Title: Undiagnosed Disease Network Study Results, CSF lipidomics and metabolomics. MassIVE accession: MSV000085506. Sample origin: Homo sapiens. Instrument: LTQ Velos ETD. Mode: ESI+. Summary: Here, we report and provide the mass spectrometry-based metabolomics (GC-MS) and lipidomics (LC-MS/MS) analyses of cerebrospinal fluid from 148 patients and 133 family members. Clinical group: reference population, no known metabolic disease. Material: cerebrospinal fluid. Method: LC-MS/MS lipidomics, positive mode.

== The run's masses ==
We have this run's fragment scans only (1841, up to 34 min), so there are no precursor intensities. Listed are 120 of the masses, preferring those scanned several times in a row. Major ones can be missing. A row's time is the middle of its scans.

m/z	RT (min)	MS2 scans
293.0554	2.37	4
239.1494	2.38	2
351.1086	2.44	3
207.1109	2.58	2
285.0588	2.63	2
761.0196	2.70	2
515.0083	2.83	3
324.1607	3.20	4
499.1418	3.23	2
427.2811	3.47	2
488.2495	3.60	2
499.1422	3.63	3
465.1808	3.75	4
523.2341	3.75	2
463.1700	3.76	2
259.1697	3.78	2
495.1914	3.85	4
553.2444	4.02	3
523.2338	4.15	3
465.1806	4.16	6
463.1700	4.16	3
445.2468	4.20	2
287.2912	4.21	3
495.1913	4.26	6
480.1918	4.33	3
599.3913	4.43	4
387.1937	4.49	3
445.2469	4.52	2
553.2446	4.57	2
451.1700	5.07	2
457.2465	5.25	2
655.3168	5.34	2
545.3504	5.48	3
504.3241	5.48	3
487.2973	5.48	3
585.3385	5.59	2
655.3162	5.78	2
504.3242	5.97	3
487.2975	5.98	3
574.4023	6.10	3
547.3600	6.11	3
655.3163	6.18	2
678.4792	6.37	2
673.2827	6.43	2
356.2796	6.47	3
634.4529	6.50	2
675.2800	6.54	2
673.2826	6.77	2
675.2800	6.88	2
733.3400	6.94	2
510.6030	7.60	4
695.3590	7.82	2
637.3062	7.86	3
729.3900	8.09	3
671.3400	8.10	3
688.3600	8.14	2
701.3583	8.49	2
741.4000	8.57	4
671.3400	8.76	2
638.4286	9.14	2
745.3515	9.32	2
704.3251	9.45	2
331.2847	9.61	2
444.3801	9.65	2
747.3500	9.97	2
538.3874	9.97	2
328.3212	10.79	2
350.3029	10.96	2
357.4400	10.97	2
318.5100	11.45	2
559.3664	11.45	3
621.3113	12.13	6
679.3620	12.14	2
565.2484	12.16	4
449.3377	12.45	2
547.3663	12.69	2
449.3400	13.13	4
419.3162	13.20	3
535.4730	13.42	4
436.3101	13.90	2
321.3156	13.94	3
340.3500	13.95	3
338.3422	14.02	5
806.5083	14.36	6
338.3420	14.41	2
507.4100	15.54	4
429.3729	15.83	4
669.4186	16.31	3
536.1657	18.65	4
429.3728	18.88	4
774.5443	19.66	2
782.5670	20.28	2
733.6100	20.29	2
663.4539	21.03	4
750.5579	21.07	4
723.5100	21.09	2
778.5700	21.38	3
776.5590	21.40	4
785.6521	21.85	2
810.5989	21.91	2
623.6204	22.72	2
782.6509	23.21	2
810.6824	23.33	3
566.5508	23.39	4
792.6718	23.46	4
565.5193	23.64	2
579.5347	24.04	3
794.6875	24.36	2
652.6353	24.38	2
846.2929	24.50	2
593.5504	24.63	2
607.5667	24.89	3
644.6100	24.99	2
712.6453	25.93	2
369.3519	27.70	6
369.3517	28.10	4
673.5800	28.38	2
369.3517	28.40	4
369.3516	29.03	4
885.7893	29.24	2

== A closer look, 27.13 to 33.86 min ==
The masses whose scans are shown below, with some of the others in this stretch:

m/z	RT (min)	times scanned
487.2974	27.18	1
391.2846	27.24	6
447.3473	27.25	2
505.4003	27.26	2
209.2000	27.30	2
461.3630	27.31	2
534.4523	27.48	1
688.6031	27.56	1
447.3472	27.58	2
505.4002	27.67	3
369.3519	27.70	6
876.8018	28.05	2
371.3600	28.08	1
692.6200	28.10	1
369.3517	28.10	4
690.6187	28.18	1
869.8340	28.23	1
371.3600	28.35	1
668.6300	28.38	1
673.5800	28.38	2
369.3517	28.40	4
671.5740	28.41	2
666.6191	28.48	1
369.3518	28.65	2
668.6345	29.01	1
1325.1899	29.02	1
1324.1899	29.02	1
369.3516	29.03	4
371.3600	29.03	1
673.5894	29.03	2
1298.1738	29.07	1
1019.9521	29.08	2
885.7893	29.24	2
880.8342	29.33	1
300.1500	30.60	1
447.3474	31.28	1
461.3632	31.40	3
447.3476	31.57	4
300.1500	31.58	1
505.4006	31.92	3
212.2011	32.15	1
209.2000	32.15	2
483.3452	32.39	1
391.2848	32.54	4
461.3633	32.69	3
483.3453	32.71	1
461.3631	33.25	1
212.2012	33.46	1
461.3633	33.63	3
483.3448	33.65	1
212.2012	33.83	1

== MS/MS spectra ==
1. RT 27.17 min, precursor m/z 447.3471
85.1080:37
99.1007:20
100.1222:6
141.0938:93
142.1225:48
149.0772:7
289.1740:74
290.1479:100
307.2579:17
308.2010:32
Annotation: Best ion formula, uncertain: C28H47O4+. A better scan would help confirm this. Some main peaks are unassigned, so the spectrum may be mixed.

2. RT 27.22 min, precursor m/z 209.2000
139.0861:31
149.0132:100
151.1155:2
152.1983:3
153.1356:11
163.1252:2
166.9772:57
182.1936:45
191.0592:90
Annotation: Likely siloxane background ion. A better scan would help confirm this.

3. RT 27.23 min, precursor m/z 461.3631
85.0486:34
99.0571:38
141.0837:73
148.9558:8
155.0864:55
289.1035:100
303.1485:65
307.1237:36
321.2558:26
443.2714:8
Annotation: Best ion formula, uncertain: C29H49O4+. This ion alone may not settle the call. Some main peaks are unassigned, so the spectrum may be mixed.

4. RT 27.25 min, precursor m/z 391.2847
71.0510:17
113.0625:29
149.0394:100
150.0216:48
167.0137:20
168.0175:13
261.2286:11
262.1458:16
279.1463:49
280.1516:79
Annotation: Best ion formula, uncertain: C24H39O4+. A better scan would help confirm this. Some main peaks are unassigned, so the spectrum may be mixed.

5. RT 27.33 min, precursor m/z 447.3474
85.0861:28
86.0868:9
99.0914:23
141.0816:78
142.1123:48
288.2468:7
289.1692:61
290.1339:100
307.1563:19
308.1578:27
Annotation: Best ion formula, uncertain: C28H47O4+. A better scan would help confirm this. Some main peaks are unassigned, so the spectrum may be mixed.

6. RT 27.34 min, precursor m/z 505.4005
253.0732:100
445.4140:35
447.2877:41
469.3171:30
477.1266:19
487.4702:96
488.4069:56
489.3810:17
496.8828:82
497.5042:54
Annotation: Best ion formula, uncertain: C30H53N2O4+. A better scan would help confirm this.

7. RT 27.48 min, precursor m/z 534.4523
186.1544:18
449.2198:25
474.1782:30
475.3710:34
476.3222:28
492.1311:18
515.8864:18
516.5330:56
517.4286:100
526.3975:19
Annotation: Best ion formula, uncertain: C33H60NO4+.

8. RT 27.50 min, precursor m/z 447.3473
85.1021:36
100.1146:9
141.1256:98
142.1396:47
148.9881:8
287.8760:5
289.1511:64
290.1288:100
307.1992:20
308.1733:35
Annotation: Best ion formula, uncertain: C28H47O4+. Some main peaks are unassigned, so the spectrum may be mixed.

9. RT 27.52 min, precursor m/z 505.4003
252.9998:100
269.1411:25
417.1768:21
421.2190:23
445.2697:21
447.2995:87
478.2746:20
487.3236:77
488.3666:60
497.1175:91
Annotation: Best ion formula, uncertain: C30H53N2O4+. A better scan would help confirm this.

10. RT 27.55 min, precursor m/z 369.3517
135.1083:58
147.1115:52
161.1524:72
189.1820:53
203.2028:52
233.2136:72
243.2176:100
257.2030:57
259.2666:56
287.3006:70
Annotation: Ion formula C27H45+; adduct and structure open. A better scan would help confirm this. Some main peaks are unassigned, so the spectrum may be mixed.

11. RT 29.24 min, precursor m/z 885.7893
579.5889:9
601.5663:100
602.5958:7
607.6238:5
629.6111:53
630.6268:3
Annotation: Ion formula C55H106NaO6+; adduct and structure open. A better scan would help confirm this.

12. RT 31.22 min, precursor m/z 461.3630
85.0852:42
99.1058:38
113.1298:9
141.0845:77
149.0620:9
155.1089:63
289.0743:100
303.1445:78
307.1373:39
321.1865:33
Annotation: Best ion formula, uncertain: C29H49O4+. This ion alone may not settle the call. Some main peaks are unassigned, so the spectrum may be mixed.

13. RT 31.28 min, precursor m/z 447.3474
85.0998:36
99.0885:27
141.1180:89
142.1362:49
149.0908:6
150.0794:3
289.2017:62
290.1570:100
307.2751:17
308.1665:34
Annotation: Best ion formula, uncertain: C28H47O4+. A better scan would help confirm this. Some main peaks are unassigned, so the spectrum may be mixed.

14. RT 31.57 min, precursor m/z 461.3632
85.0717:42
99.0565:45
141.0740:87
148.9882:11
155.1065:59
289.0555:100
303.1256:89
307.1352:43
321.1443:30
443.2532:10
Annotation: Best ion formula, uncertain: C29H49O4+. This ion alone may not settle the call. Some main peaks are unassigned, so the spectrum may be mixed.

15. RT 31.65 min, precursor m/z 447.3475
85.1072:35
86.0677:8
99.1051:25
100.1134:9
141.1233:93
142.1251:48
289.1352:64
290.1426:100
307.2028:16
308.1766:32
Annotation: Best ion formula, uncertain: C28H47O4+. A better scan would help confirm this. Some main peaks are unassigned, so the spectrum may be mixed.

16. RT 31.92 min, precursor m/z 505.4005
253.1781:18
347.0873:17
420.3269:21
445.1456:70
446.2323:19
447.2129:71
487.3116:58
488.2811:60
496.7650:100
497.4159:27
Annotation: Best ion formula, uncertain: C30H53N2O4+. A better scan would help confirm this. Some main peaks are unassigned, so the spectrum may be mixed.

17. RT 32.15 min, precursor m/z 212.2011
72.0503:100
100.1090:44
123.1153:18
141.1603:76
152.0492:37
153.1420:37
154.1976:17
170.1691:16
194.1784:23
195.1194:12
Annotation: Best ion formula, uncertain: C13H26NO+. Some main peaks are unassigned, so the spectrum may be mixed.

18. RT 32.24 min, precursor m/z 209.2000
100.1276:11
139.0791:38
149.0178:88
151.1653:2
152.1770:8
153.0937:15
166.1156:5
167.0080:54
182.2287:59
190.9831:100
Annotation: Likely siloxane background ion. A better scan would help confirm this.

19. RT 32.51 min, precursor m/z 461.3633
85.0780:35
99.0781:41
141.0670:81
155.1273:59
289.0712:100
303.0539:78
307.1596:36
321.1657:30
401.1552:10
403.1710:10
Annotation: Best ion formula, uncertain: C29H49O4+. A better scan would help confirm this. Some main peaks are unassigned, so the spectrum may be mixed.

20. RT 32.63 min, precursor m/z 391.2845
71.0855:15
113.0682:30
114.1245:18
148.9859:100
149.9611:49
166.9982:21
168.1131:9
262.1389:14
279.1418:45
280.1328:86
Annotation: Best ion formula, uncertain: C24H39O4+. Some main peaks are unassigned, so the spectrum may be mixed.

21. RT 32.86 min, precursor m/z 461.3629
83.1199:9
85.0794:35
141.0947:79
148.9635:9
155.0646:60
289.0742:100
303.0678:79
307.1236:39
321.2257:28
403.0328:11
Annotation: Best ion formula, uncertain: C29H49O4+. A better scan would help confirm this. Some main peaks are unassigned, so the spectrum may be mixed.

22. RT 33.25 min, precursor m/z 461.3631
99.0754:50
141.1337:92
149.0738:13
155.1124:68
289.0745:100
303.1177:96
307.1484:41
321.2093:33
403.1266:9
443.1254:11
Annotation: Best ion formula, uncertain: C29H49O4+. This ion alone may not settle the call. Some main peaks are unassigned, so the spectrum may be mixed.

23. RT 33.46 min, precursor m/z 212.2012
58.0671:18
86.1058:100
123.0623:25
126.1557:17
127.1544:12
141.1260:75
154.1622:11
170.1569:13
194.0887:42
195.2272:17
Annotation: Best ion formula, uncertain: C13H26NO+. A better scan would help confirm this. Some main peaks are unassigned, so the spectrum may be mixed.

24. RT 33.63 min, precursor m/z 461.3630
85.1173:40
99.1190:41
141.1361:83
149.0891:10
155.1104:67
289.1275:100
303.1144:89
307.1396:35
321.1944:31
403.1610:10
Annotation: Best ion formula, uncertain: C29H49O4+. This ion alone may not settle the call. Some main peaks are unassigned, so the spectrum may be mixed.

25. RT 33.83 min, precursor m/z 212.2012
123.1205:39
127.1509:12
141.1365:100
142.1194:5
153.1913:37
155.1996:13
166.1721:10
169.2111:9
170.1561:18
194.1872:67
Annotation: Best ion formula, uncertain: C13H26NO+. Some main peaks are unassigned, so the spectrum may be mixed.

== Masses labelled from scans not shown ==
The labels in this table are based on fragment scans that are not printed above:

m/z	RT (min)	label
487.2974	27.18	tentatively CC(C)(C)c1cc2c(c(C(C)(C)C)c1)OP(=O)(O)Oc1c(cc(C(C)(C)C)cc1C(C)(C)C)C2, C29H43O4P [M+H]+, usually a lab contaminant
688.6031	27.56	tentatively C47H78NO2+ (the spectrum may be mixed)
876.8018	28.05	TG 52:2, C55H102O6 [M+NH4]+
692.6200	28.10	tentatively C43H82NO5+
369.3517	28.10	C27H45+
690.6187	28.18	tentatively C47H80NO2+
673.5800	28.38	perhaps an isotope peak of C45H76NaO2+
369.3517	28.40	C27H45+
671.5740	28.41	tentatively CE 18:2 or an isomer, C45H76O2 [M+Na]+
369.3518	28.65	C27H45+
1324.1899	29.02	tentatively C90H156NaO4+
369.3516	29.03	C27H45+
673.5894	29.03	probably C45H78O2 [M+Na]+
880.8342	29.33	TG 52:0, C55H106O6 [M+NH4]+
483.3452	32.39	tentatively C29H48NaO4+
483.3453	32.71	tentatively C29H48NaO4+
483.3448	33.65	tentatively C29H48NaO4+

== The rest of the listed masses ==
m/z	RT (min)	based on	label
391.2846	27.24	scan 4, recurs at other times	tentatively C24H39O4+ (the spectrum may be mixed) (perhaps background, or a peak's tail)
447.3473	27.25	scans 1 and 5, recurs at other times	tentatively C28H47O4+ (the spectrum may be mixed) (perhaps background, or a peak's tail)
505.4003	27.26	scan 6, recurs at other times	tentatively C30H53N2O4+ (perhaps background, or a peak's tail)
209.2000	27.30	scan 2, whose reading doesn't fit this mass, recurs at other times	not assigned (perhaps background, or a peak's tail)
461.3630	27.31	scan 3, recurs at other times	tentatively C29H49O4+ (the spectrum may be mixed) (perhaps background, or a peak's tail)
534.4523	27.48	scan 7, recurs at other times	tentatively C33H60NO4+ (perhaps background, or a peak's tail)
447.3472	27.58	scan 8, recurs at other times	tentatively C28H47O4+ (the spectrum may be mixed) (perhaps background, or a peak's tail)
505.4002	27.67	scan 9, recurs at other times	tentatively C30H53N2O4+ (perhaps background, or a peak's tail)
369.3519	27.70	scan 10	probably C27H45+ (the spectrum may be mixed)
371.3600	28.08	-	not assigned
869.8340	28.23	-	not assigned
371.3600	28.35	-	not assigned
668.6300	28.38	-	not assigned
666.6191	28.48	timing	probably [M+NH4]+ of the molecule that gives 671.5740 (tentatively CE 18:2 or an isomer)
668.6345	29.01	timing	probably [M+NH4]+ of the molecule that gives 673.5894 (C45H78O2)
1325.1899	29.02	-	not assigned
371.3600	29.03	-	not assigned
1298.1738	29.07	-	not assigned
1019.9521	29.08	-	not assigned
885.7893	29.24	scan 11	probably C55H106NaO6+
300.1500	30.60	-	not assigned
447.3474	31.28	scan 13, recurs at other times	tentatively C28H47O4+ (the spectrum may be mixed) (perhaps background, or a peak's tail)
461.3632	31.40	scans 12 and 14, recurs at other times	tentatively C29H49O4+ (the spectrum may be mixed) (perhaps background, or a peak's tail)
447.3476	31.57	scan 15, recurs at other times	tentatively C28H47O4+ (the spectrum may be mixed) (perhaps background, or a peak's tail)
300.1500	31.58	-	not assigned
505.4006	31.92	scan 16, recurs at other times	tentatively C30H53N2O4+ (the spectrum may be mixed) (perhaps background, or a peak's tail)
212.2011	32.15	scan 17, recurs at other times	tentatively C13H26NO+ (the spectrum may be mixed) (perhaps background, or a peak's tail)
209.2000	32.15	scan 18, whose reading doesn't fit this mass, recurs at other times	not assigned (perhaps background, or a peak's tail)
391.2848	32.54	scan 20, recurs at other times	tentatively C24H39O4+ (the spectrum may be mixed) (perhaps background, or a peak's tail)
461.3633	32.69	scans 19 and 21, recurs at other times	tentatively C29H49O4+ (the spectrum may be mixed) (perhaps background, or a peak's tail)
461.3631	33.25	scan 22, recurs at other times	tentatively C29H49O4+ (the spectrum may be mixed) (perhaps background, or a peak's tail)
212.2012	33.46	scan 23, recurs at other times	tentatively C13H26NO+ (the spectrum may be mixed) (perhaps background, or a peak's tail)
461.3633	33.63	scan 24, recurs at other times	tentatively C29H49O4+ (the spectrum may be mixed) (perhaps background, or a peak's tail)
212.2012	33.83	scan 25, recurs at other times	tentatively C13H26NO+ (the spectrum may be mixed) (perhaps background, or a peak's tail)

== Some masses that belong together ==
- At 28.41 min, 2 masses probably come from one molecule, tentatively CE 18:2 or an isomer (C45H76O2): 671.5740 [M+Na]+ and 666.6191 [M+NH4]+.
- At 29.03 min, 2 masses probably come from one molecule, C45H78O2: 673.5894 [M+Na]+ and 668.6345 [M+NH4]+.